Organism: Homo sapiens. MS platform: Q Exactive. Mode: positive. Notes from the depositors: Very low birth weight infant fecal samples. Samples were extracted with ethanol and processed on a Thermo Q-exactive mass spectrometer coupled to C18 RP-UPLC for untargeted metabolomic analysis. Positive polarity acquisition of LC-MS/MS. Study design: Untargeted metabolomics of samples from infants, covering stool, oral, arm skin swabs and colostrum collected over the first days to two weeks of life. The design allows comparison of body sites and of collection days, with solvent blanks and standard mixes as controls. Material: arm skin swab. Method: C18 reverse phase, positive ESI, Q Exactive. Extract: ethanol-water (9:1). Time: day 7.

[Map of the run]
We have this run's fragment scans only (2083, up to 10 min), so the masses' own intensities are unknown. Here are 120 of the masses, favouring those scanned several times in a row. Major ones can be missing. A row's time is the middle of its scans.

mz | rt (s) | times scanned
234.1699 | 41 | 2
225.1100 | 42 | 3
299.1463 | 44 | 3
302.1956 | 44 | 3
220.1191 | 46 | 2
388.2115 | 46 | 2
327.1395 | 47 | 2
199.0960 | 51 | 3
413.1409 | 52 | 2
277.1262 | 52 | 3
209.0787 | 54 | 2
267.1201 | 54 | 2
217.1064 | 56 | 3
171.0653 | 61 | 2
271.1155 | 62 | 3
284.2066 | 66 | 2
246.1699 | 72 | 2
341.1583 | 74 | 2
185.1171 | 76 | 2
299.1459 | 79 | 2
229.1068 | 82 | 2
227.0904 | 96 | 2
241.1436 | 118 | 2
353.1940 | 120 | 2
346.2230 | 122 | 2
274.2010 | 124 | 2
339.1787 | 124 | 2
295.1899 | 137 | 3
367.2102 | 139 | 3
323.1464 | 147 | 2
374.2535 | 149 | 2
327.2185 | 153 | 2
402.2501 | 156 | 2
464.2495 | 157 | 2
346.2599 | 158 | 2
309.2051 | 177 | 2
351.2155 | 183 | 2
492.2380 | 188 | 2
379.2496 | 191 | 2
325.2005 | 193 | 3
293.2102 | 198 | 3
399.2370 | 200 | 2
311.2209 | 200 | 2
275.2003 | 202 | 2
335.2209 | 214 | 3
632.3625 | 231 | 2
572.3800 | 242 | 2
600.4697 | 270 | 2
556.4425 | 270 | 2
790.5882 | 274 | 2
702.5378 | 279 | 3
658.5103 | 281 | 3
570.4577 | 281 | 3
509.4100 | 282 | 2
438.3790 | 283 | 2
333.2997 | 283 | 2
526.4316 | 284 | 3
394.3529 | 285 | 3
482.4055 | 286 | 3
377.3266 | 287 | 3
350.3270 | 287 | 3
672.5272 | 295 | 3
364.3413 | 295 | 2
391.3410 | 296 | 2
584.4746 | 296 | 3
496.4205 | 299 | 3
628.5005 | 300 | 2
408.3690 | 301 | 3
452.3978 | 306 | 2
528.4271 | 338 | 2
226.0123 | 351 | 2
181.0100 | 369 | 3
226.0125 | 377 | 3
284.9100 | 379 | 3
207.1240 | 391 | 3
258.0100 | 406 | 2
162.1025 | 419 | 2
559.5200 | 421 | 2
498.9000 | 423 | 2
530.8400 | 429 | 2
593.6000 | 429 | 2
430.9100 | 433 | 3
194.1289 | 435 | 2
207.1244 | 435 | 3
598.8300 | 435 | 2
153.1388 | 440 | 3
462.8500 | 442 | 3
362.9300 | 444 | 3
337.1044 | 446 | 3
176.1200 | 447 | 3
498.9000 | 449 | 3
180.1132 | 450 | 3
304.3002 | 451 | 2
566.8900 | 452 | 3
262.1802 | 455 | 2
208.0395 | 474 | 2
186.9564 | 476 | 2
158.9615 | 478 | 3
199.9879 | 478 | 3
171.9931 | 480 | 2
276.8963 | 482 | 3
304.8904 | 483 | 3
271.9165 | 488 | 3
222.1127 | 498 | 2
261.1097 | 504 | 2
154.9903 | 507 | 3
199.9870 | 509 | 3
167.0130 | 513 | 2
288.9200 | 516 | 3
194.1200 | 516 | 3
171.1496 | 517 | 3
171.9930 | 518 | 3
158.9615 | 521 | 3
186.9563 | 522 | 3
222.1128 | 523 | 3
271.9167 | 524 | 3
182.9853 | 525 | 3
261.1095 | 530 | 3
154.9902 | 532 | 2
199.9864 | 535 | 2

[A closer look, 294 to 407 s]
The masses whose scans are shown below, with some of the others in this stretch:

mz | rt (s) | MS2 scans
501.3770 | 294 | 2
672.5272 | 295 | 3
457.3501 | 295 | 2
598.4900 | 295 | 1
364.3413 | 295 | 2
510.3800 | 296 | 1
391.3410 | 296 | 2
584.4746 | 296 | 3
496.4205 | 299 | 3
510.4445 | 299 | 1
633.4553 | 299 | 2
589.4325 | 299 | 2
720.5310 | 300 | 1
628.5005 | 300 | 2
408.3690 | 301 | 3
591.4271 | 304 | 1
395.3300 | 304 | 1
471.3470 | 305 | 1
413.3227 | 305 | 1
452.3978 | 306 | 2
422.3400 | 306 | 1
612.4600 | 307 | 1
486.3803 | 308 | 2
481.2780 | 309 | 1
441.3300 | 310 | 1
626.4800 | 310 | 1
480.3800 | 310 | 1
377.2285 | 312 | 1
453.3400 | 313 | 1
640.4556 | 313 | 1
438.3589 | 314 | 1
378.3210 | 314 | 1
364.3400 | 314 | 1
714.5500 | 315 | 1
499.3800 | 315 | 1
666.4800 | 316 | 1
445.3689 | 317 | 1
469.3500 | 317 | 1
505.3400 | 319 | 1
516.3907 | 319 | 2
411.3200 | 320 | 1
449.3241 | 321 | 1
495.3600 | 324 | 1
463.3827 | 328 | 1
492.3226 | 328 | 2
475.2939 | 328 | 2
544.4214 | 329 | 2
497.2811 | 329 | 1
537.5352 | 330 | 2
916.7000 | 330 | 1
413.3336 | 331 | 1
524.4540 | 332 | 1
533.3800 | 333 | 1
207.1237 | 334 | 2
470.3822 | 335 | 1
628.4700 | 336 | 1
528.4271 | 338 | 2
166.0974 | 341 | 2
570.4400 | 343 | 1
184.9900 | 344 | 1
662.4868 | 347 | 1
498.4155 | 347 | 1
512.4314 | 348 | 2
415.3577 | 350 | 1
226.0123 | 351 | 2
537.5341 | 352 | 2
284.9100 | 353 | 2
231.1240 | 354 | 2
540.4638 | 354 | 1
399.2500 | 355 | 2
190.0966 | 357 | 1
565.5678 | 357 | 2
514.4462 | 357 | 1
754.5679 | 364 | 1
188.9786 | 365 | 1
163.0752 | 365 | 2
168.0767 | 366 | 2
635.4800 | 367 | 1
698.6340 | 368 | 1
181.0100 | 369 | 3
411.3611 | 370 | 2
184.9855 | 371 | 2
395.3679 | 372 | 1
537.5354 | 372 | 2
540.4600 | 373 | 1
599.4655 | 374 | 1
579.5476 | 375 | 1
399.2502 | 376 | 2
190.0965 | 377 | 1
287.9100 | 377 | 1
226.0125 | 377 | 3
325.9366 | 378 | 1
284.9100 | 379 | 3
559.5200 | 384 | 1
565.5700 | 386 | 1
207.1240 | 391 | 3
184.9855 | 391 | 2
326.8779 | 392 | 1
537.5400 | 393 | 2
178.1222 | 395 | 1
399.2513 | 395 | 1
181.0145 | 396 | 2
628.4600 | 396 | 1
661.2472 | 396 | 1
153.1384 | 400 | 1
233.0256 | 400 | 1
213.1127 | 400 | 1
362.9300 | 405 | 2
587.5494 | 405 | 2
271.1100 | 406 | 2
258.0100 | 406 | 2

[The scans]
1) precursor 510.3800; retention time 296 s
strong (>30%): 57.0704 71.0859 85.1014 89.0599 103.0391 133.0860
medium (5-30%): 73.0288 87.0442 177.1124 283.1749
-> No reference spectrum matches. Ranked ion formulas (unconfirmed): C29H52NO6+ 0.70. Under C29H52NO6+: assigned product ions: 103.0391 C4H7O3+, 87.0442 C4H7O2+, 85.1014 C6H13+, 73.0288 C3H5O2+, 71.0859 C5H11+, 57.0704 C4H9+.

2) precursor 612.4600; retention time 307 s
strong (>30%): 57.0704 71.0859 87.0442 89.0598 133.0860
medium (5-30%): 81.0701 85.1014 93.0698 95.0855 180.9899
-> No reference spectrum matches. No confident formula. Low-mass fragments fit 95.0855 C7H11+, 93.0698 C7H9+, 89.0598 C4H9O2+, 87.0442 C4H7O2+, 85.1014 C6H13+, 81.0701 C6H9+, 71.0859 C5H11+, 57.0704 C4H9+. Possible markers: 89.0598 (polyethylene glycol unit).

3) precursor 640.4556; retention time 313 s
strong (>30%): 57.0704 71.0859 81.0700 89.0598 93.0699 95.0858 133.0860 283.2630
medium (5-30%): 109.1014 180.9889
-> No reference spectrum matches. No confident formula. Low-mass fragments fit 109.1014 C8H13+, 95.0858 C7H11+, 93.0699 C7H9+, 89.0598 C4H9O2+, 81.0700 C6H9+, 71.0859 C5H11+, 57.0704 C4H9+. Possible markers: 89.0598 (polyethylene glycol unit).

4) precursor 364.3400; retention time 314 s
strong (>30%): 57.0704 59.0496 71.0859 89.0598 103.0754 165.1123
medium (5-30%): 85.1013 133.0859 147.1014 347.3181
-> [M+NH4]+ of C20H42O4; a weak lead is 1-[2-[2-(2-methoxyethoxy)ethoxy]ethoxy]tridecane, CCCCCCCCCCCCCOCCOCCOCCOC or something close to it. Class: Organooxygen compounds.
Assigned peaks:
- 57.0704 = C4H9+
- 59.0496 = C3H7O+
- 71.0859 = C5H11+
- 85.1013 = C6H13+
- 103.0754 = C5H11O2+
- 147.1014 = C7H15O3+
- 165.1123 = C7H17O4+ loss of C13H29N
- 347.3181 = C20H43O4+ loss of NH3

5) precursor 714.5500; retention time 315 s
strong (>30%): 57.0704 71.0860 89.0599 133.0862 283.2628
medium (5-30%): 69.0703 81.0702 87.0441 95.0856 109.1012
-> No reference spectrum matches. Ranked ion formulas (unconfirmed): C40H76NO9+ 0.54. The first would be C40H75NO9 as [M+H]+. Under C40H76NO9+: fragment formulas: 283.2628 C18H35O2+, 109.1012 C8H13+, 95.0856 C7H11+, 87.0441 C4H7O2+, 81.0702 C6H9+, 71.0860 C5H11+, 69.0703 C5H9+, 57.0704 C4H9+.

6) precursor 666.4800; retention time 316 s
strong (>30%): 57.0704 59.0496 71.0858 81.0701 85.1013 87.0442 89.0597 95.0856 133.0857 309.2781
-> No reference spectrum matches. Ranked ion formulas (unconfirmed): C34H68NO11+ 0.14. Low-mass fragments fit 95.0856 C7H11+, 89.0597 C4H9O2+, 87.0442 C4H7O2+, 85.1013 C6H13+, 81.0701 C6H9+, 71.0858 C5H11+, 59.0496 C3H7O+, 57.0704 C4H9+. Possible markers: 89.0597 (polyethylene glycol unit).

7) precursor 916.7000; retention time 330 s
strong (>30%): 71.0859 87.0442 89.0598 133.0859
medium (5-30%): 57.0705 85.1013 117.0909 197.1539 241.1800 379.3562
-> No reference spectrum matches. No confident formula. Low-mass fragments fit 89.0598 C4H9O2+, 87.0442 C4H7O2+, 85.1013 C6H13+, 71.0859 C5H11+, 57.0705 C4H9+. Possible markers: 89.0598 (polyethylene glycol unit).

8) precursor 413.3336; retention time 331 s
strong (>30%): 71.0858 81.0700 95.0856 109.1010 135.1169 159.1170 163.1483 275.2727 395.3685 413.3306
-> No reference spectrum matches. No confident formula. Low-mass fragments fit 163.1483 C12H19+, 159.1170 C12H15+, 135.1169 C10H15+, 109.1010 C8H13+, 95.0856 C7H11+, 81.0700 C6H9+, 71.0858 C5H11+.

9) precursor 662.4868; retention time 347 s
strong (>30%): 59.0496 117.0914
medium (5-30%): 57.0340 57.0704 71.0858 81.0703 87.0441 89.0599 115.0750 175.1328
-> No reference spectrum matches. Ranked ion formulas (unconfirmed): C35H68NO10+ 0.15. Low-mass fragments fit 89.0599 C4H9O2+, 87.0441 C4H7O2+, 81.0703 C6H9+, 71.0858 C5H11+, 59.0496 C3H7O+, 57.0704 C4H9+, 57.0340 C3H5O+. Possible markers: 89.0599 (polyethylene glycol unit).

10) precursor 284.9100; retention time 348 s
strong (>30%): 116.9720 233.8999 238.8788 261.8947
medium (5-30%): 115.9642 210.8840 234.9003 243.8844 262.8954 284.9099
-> Likely inorganic or metal-containing ion.

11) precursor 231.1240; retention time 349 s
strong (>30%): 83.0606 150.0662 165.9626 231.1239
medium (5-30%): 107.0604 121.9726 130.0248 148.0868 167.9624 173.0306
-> Likely formula C12H14N4O ([M+H]+, ion C12H15N4O+). A better scan would help confirm this.
Assigned peaks:
- 83.0606 = C4H7N2+ loss of C8H8N2O
- 107.0604 = C6H7N2+ loss of C6H8N2O
- 148.0868 = C8H10N3+ loss of C4H5NO
- 150.0662 = C7H8N3O+ loss of C5H7N
- 231.1239 = C12H15N4O+ precursor

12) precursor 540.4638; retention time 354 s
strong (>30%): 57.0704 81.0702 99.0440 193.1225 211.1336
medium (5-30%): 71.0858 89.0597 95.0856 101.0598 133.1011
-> Tentative composition C32H62NO5+. Another ion of the same compound would help confirm this.
Assigned peaks:
- 57.0704 = C4H9+
- 71.0858 = C5H11+
- 81.0702 = C6H9+
- 95.0856 = C7H11+
- 99.0440 = C5H7O2+
- 101.0598 = C5H9O2+
- 133.1011 = C10H13+
- 193.1225 = C12H17O2+
- 211.1336 = C12H19O3+

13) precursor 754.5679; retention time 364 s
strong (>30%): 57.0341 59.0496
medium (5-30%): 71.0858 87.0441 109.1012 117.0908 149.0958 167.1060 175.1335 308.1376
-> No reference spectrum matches. No confident formula. Low-mass fragments fit 109.1012 C8H13+, 87.0441 C4H7O2+, 71.0858 C5H11+, 59.0496 C3H7O+, 57.0341 C3H5O+.

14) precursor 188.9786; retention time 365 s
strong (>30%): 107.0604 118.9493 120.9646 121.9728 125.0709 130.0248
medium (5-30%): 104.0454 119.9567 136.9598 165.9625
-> Likely inorganic or metal-containing ion.

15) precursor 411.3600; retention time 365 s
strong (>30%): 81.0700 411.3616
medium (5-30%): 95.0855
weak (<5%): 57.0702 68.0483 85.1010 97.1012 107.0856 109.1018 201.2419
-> Tentatively Stigmasta-3,5-dien-7-one, CCC(CCC(C)C1CCC2C3C(=O)C=C4C=CCCC4(C)C3CCC12C)C(C)C (C29H46O, [M+H]+). Class: Steroids and steroid derivatives.
Candidates for C29H46O [M+H]+, with the chance of each:
- Stigmasta-3,5-dien-7-one, CCC(CCC(C)C1CCC2C3C(=O)C=C4C=CCCC4(C)C3CCC12C)C(C)C 0.50
- Stigmasta-4,6-dien-3-one, CCC(CCC(C)C1CCC2C3C=CC4=CC(=O)CCC4(C)C3CCC12C)C(C)C 0.06
- CCC(CCC(C)C1CCC2C3CC(=O)C4=CC=CCC4(C)C3CCC12C)C(C)C 0.05
- other 0.39
Assigned peaks:
- 57.0702 = C4H9+
- 81.0700 = C6H9+
- 85.1010 = C6H13+
- 95.0855 = C7H11+
- 97.1012 = C7H13+
- 107.0856 = C8H11+
- 109.1018 = C8H13+
- 411.3616 = C29H47O+ precursor

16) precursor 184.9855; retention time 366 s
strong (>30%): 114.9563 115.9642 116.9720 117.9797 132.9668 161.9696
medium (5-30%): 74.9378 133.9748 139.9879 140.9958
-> Likely inorganic or metal-containing ion.

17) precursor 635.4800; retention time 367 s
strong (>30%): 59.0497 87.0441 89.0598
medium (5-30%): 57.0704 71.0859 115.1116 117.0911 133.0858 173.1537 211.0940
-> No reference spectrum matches. No confident formula. Low-mass fragments fit 89.0598 C4H9O2+, 87.0441 C4H7O2+, 71.0859 C5H11+, 59.0497 C3H7O+, 57.0704 C4H9+. Possible markers: 89.0598 (polyethylene glycol unit).

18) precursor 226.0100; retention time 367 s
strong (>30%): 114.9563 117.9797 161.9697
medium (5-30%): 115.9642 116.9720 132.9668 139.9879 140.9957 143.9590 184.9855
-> Likely inorganic or metal-containing ion.

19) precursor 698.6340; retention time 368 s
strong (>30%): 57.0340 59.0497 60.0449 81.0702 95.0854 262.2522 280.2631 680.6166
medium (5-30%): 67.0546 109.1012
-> A weak lead: Cer 42:1;O5, C42H83NO6, [M+H]+. A better scan would help confirm this.
Assigned peaks:
- 57.0340 = C3H5O+
- 59.0497 = C3H7O+
- 60.0449 = C2H6NO+
- 67.0546 = C5H7+
- 81.0702 = C6H9+
- 95.0854 = C7H11+
- 109.1012 = C8H13+
- 262.2522 = C18H32N+
- 280.2631 = C18H34NO+
- 680.6166 = C42H82NO5+ loss of H2O

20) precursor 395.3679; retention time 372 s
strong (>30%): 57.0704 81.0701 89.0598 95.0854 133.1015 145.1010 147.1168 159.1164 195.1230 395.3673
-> Likely formula C29H50O2 ([M+H-2H2O]+, ion C29H47+). Class: Steroids and steroid derivatives.
Assigned peaks:
- 57.0704 = C4H9+
- 81.0701 = C6H9+
- 95.0854 = C7H11+
- 133.1015 = C10H13+
- 145.1010 = C11H13+
- 147.1168 = C11H15+
- 159.1164 = C12H15+
- 395.3673 = C29H47+ precursor

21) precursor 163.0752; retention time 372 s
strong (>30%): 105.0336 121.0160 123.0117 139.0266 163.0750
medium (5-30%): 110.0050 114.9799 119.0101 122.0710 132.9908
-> Ion formula C10H11O2+; adduct and structure open.

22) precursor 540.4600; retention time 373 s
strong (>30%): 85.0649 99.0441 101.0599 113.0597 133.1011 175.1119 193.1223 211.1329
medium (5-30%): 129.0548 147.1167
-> Tentative composition C32H62NO5+.
Assigned peaks:
- 85.0649 = C5H9O+
- 99.0441 = C5H7O2+
- 101.0599 = C5H9O2+
- 113.0597 = C6H9O2+
- 129.0548 = C6H9O3+
- 133.1011 = C10H13+
- 147.1167 = C11H15+
- 175.1119 = C12H15O+
- 193.1223 = C12H17O2+
- 211.1329 = C12H19O3+

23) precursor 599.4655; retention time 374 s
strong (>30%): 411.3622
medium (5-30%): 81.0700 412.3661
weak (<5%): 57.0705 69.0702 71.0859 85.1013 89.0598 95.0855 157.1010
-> Likely formula C38H62O5 ([M+H]+, ion C38H63O5+). Class: Steroids and steroid derivatives.
Candidates for C38H62O5 [M+H]+, with the chance of each:
- CCC(CCC(C)C1CCC2C3C(=O)C=C4CC(OC(=O)CCCCCCCC(=O)O)CCC4(C)C3CCC12C)C(C)C (in silico) 0.13
- CCCCCCCCCCCCC=CC12C(=O)OC3(C)OC4(C)OC(=O)C(=CC1CCCCCCCCCCCC)C4C32 0.06
- other 0.81
Assigned peaks:
- 81.0700 = C6H9+
- 95.0855 = C7H11+
- 411.3622 = C29H47O+ loss of C9H16O4

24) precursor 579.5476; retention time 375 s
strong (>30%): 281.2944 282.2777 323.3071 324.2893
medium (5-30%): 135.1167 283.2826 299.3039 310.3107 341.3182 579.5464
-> Likely formula C36H70N2O3 ([M+H]+, ion C36H71N2O3+).
Candidates for C36H70N2O3 [M+H]+, with the chance of each:
- CCCCCCCCCCCCCCCC(=O)NCCN(C(C)=O)C(=O)CCCCCCCCCCCCCCC (in silico) 0.13
- CCCCCCCCCCCCCCCC(=O)N(CCNC(C)=O)C(=O)CCCCCCCCCCCCCCC (in silico) 0.03
- other 0.84
Assigned peaks:
- 135.1167 = C10H15+
- 281.2944 = C18H37N2+
- 282.2777 = C18H36NO+
- 299.3039 = C18H39N2O+
- 310.3107 = C20H40NO+
- 323.3071 = C20H39N2O+
- 324.2893 = C20H38NO2+
- 341.3182 = C20H41N2O2+
- 579.5464 = C36H71N2O3+ precursor

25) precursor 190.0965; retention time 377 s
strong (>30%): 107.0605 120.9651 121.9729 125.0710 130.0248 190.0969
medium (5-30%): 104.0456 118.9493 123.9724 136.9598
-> Likely formula C10H11N3O ([M+H]+, ion C10H12N3O+). Some main peaks are unassigned, so the spectrum may be mixed.

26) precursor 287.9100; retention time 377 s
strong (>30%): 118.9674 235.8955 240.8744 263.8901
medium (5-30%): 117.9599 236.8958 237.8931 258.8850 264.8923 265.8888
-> Likely inorganic or metal-containing ion.

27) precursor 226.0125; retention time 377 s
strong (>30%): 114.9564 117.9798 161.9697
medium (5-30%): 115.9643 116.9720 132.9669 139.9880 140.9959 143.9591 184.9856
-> Likely inorganic or metal-containing ion.

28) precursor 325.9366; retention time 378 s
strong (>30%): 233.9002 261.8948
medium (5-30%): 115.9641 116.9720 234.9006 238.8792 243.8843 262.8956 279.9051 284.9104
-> Likely inorganic or metal-containing ion.

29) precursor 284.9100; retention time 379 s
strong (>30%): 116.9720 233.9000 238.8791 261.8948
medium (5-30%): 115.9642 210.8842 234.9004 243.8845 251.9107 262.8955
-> Likely inorganic or metal-containing ion.

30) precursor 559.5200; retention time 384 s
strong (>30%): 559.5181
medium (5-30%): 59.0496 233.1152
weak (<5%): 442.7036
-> Tentative composition C36H67N2O2+. A better scan would help confirm this.
Assigned peaks:
- 59.0496 = C3H7O+
- 559.5181 = C36H67N2O2+ precursor

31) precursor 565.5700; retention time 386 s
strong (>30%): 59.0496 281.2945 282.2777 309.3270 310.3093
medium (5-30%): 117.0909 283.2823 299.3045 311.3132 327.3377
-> [M+H]+ of C36H72N2O2; probably N-[2-(hexadecanoylamino)ethyl]octadecanamide, CCCCCCCCCCCCCCCCCC(=O)NCCNC(=O)CCCCCCCCCCCCCCC or a near isomer. Class: Fatty Acyls.
Assigned peaks:
- 59.0496 = C3H7O+
- 117.0909 = C6H13O2+
- 281.2945 = C18H37N2+
- 282.2777 = C18H36NO+
- 299.3045 = C18H39N2O+
- 309.3270 = C20H41N2+
- 310.3093 = C20H40NO+
- 327.3377 = C20H43N2O+

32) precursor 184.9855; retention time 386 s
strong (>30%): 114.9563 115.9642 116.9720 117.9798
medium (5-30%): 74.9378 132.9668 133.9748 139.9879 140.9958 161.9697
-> Likely inorganic or metal-containing ion.

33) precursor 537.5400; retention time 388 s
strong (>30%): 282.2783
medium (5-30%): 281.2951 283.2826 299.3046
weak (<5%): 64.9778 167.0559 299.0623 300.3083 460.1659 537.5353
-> [M+H]+ of C34H68N2O2; a weak lead is N-[2-(hexadecanoylamino)ethyl]hexadecanamide, CCCCCCCCCCCCCCCC(=O)NCCNC(=O)CCCCCCCCCCCCCCC or something close to it. Class: Fatty Acyls.
Assigned peaks:
- 281.2951 = C18H37N2+
- 282.2783 = C18H36NO+
- 299.3046 = C18H39N2O+
- 537.5353 = C34H69N2O2+ precursor

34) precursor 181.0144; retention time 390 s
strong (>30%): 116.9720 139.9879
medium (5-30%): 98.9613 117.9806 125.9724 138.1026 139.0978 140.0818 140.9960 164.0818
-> Likely inorganic or metal-containing ion.

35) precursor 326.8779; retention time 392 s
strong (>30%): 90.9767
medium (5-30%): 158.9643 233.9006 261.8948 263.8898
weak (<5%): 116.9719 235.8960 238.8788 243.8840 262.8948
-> Likely inorganic or metal-containing ion.

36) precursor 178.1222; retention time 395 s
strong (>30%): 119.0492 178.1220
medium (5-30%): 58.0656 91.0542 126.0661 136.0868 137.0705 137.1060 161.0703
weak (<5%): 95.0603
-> Likely formula C11H16NO ([M]+, ion C11H16NO+). A better scan would help confirm this.
Candidates for C11H16NO [M]+, with the chance of each:
- trimethyl(phenacyl)azanium, C[N+](C)(C)CC(=O)c1ccccc1 0.29
- (3-formylphenyl)methyl-trimethylazanium, C[N+](C)(C)Cc1cccc(C=O)c1 0.04
- (2-formylphenyl)methyl-trimethylazanium, C[N+](C)(C)Cc1ccccc1C=O 0.03
- other 0.64
Assigned peaks:
- 58.0656 = C3H8N+ loss of C8H8O
- 91.0542 = C7H7+ loss of C4H9NO
- 119.0492 = C8H7O+ loss of C3H9N
- 178.1220 = C11H16NO+ precursor

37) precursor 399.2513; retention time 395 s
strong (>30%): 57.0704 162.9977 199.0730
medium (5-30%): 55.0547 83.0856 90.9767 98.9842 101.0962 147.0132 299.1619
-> Tentative composition C18H40O7P+.
Assigned peaks:
- 55.0547 = C4H7+
- 57.0704 = C4H9+
- 83.0856 = C6H11+
- 98.9842 = H4O4P+
- 101.0962 = C6H13O+
- 199.0730 = C6H16O5P+
- 299.1619 = C12H28O6P+ loss of C6H12O

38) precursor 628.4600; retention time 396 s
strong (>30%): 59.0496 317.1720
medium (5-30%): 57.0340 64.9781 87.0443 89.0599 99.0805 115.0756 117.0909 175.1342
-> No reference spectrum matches. No confident formula. Low-mass fragments fit 89.0599 C4H9O2+, 87.0443 C4H7O2+, 59.0496 C3H7O+, 57.0340 C3H5O+.

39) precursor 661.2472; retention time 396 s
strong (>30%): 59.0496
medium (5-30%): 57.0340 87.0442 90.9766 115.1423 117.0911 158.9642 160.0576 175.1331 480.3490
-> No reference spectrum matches. No confident formula. Low-mass fragments fit 87.0442 C4H7O2+, 59.0496 C3H7O+, 57.0340 C3H5O+.

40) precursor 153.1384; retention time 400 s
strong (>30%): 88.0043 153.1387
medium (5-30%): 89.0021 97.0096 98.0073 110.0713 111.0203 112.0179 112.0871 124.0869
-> Tentative composition C9H17N2+. A better scan would help confirm this.

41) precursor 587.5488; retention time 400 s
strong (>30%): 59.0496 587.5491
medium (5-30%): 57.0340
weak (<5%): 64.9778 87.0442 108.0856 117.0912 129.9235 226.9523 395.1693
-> Likely inorganic or metal-containing ion. A better scan would help confirm this.

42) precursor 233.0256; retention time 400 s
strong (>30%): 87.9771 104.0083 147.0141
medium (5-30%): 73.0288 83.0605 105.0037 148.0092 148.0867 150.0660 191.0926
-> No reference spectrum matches. No confident formula. Low-mass fragments fit 73.0288 C3H5O2+.

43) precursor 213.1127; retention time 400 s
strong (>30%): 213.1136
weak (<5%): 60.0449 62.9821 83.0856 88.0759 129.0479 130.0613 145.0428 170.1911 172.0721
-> Tentative composition C11H17O4+. The call may need more than this one scan.

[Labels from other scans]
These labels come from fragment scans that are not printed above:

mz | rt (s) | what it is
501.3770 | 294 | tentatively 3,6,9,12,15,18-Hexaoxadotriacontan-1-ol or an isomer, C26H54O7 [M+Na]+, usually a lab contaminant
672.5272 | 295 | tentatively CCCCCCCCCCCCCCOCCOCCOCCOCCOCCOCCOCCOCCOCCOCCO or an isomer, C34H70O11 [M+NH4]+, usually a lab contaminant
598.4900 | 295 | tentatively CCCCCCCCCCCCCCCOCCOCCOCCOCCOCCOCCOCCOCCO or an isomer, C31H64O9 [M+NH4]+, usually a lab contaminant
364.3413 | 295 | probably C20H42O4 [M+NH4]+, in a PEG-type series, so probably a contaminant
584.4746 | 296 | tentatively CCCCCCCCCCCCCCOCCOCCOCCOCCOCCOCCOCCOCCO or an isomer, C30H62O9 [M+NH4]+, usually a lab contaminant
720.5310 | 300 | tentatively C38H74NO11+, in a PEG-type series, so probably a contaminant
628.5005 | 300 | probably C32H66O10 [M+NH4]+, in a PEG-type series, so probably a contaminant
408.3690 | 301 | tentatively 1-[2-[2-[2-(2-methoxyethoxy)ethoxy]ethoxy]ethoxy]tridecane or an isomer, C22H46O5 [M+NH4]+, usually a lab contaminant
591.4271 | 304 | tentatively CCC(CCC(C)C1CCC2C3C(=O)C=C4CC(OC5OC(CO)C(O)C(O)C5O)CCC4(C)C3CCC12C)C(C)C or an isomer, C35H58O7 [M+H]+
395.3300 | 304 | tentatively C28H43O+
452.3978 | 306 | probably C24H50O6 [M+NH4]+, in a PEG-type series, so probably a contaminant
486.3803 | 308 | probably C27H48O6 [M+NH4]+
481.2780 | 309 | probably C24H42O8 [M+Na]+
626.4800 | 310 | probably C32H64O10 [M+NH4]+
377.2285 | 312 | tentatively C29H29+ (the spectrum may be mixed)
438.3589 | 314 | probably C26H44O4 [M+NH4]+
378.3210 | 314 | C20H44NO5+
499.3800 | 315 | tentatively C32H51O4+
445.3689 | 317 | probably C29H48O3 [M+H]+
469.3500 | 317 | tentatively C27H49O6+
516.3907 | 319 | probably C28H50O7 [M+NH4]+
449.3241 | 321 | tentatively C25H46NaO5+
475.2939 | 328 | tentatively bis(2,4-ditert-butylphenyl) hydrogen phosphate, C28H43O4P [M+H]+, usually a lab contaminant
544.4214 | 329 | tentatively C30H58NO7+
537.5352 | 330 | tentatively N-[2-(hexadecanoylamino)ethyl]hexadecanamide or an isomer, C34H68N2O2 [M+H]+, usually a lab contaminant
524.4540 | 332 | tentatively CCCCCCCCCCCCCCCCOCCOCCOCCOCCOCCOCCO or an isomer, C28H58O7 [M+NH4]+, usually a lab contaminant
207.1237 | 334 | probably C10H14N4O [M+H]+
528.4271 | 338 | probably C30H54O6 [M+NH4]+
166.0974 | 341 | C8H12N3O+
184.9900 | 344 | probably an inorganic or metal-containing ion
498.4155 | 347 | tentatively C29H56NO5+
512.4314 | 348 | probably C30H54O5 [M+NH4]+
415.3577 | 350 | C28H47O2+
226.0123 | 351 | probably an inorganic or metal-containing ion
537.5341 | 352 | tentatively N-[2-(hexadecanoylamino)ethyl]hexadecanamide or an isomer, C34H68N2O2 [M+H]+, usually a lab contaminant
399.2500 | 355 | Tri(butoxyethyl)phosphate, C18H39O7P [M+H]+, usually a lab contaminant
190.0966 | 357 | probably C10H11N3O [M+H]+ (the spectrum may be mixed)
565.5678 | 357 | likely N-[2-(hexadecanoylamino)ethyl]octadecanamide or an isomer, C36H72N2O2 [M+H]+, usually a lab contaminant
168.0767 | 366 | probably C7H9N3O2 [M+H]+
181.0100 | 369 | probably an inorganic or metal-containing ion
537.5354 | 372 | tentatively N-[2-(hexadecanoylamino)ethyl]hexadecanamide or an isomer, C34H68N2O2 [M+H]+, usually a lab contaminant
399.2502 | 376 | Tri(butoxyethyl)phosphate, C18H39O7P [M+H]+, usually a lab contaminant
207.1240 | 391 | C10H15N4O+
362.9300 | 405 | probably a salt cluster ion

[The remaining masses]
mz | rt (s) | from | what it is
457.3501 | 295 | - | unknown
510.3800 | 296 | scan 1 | unknown
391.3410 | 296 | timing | probably [M+H]+ of the molecule that gives 408.3690 (C22H46O5), usually a lab contaminant
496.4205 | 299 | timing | probably [M+NH4]+ of the molecule that gives 501.3770 (tentatively 3,6,9,12,15,18-Hexaoxadotriacontan-1-ol or an isomer), usually a lab contaminant
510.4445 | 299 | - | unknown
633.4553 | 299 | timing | probably [M+Na]+ of the molecule that gives 628.5005 (C32H66O10), in a PEG-type series, so probably a contaminant
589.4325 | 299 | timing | probably [M+Na]+ of the molecule that gives 584.4746 (tentatively CCCCCCCCCCCCCCOCCOCCOCCOCCOCCOCCOCCOCCO or an isomer), usually a lab contaminant
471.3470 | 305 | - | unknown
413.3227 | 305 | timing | probably [M+Na]+ of the molecule that gives 408.3690 (C22H46O5), usually a lab contaminant
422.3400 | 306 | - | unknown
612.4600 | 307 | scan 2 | unknown
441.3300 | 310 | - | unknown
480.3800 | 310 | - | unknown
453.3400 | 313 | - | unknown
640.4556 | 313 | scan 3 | unknown
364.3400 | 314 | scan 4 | tentatively 1-[2-[2-(2-methoxyethoxy)ethoxy]ethoxy]tridecane or an isomer, C20H42O4 [M+NH4]+, usually a lab contaminant
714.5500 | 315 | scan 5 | unknown
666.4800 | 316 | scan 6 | unknown
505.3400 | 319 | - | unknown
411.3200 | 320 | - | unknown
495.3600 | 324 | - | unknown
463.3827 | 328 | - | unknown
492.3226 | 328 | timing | probably [M+NH4]+ of the molecule that gives 475.2939 (C28H43O4P), usually a lab contaminant
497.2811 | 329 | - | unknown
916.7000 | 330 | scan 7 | unknown
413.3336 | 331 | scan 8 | unknown
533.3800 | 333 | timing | probably [M+Na]+ of the molecule that gives 528.4271 (C30H54O6)
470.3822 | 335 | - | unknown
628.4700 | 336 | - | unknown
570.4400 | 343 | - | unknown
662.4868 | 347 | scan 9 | unknown
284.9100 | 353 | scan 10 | probably an inorganic or metal-containing ion
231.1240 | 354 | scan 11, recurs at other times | probably C12H14N4O [M+H]+ (perhaps background, or a peak's tail)
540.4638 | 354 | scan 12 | tentatively C32H62NO5+
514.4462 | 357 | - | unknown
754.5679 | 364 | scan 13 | unknown
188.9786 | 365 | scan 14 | probably an inorganic or metal-containing ion
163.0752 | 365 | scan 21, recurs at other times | probably C10H11O2+ (perhaps background, or a peak's tail)
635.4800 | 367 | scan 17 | unknown
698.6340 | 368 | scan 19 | tentatively Cer 42:1;O5, C42H83NO6 [M+H]+
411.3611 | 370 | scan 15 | tentatively Stigmasta-3,5-dien-7-one, C29H46O [M+H]+
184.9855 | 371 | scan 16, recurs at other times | probably an inorganic or metal-containing ion (perhaps background, or a peak's tail)
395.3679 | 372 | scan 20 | probably C29H50O2 [M+H-2H2O]+
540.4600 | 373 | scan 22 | tentatively C32H62NO5+
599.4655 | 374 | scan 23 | probably C38H62O5 [M+H]+
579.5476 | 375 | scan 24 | probably C36H70N2O3 [M+H]+
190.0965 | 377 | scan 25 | probably C10H11N3O [M+H]+ (the spectrum may be mixed)
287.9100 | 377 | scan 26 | probably an inorganic or metal-containing ion
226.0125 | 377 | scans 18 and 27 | probably an inorganic or metal-containing ion
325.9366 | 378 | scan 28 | probably an inorganic or metal-containing ion
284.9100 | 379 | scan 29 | probably an inorganic or metal-containing ion
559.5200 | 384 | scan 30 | tentatively C36H67N2O2+
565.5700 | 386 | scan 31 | likely N-[2-(hexadecanoylamino)ethyl]octadecanamide or an isomer, C36H72N2O2 [M+H]+, usually a lab contaminant
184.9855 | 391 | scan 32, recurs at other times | probably an inorganic or metal-containing ion (perhaps background, or a peak's tail)
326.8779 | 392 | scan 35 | probably an inorganic or metal-containing ion
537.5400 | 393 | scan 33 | tentatively N-[2-(hexadecanoylamino)ethyl]hexadecanamide or an isomer, C34H68N2O2 [M+H]+, usually a lab contaminant
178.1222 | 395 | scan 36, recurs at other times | probably C11H16NO [M]+ (perhaps background, or a peak's tail)
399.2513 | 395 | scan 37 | tentatively C18H40O7P+
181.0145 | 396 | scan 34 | probably an inorganic or metal-containing ion
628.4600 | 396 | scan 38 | unknown
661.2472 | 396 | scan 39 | unknown
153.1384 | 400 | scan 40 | tentatively C9H17N2+
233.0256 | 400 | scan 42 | unknown
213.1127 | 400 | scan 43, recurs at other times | tentatively C11H17O4+ (perhaps background, or a peak's tail)
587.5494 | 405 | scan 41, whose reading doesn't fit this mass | unknown
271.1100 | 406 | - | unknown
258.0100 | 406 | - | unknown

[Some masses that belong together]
- At 294 s, 2 masses probably come from one molecule, tentatively 3,6,9,12,15,18-Hexaoxadotriacontan-1-ol or an isomer (C26H54O7), usually a lab contaminant: 501.3770 [M+Na]+ and 496.4205 [M+NH4]+.
- At 296 s, 2 masses probably come from one molecule, tentatively CCCCCCCCCCCCCCOCCOCCOCCOCCOCCOCCOCCOCCO or an isomer (C30H62O9), usually a lab contaminant: 584.4746 [M+NH4]+ and 589.4325 [M+Na]+.
- At 300 s, 2 masses probably come from one molecule, C32H66O10, in a PEG-type series, so probably a contaminant: 628.5005 [M+NH4]+ and 633.4553 [M+Na]+.
- At 301 s, 3 masses probably come from one molecule, tentatively 1-[2-[2-[2-(2-methoxyethoxy)ethoxy]ethoxy]ethoxy]tridecane or an isomer (C22H46O5), usually a lab contaminant: 408.3690 [M+NH4]+, 391.3410 [M+H]+ and 413.3227 [M+Na]+.
- At 328 s, 2 masses probably come from one molecule, tentatively bis(2,4-ditert-butylphenyl) hydrogen phosphate (C28H43O4P), usually a lab contaminant: 475.2939 [M+H]+ and 492.3226 [M+NH4]+.
- At 338 s, 2 masses probably come from one molecule, C30H54O6: 528.4271 [M+NH4]+ and 533.3800 [M+Na]+.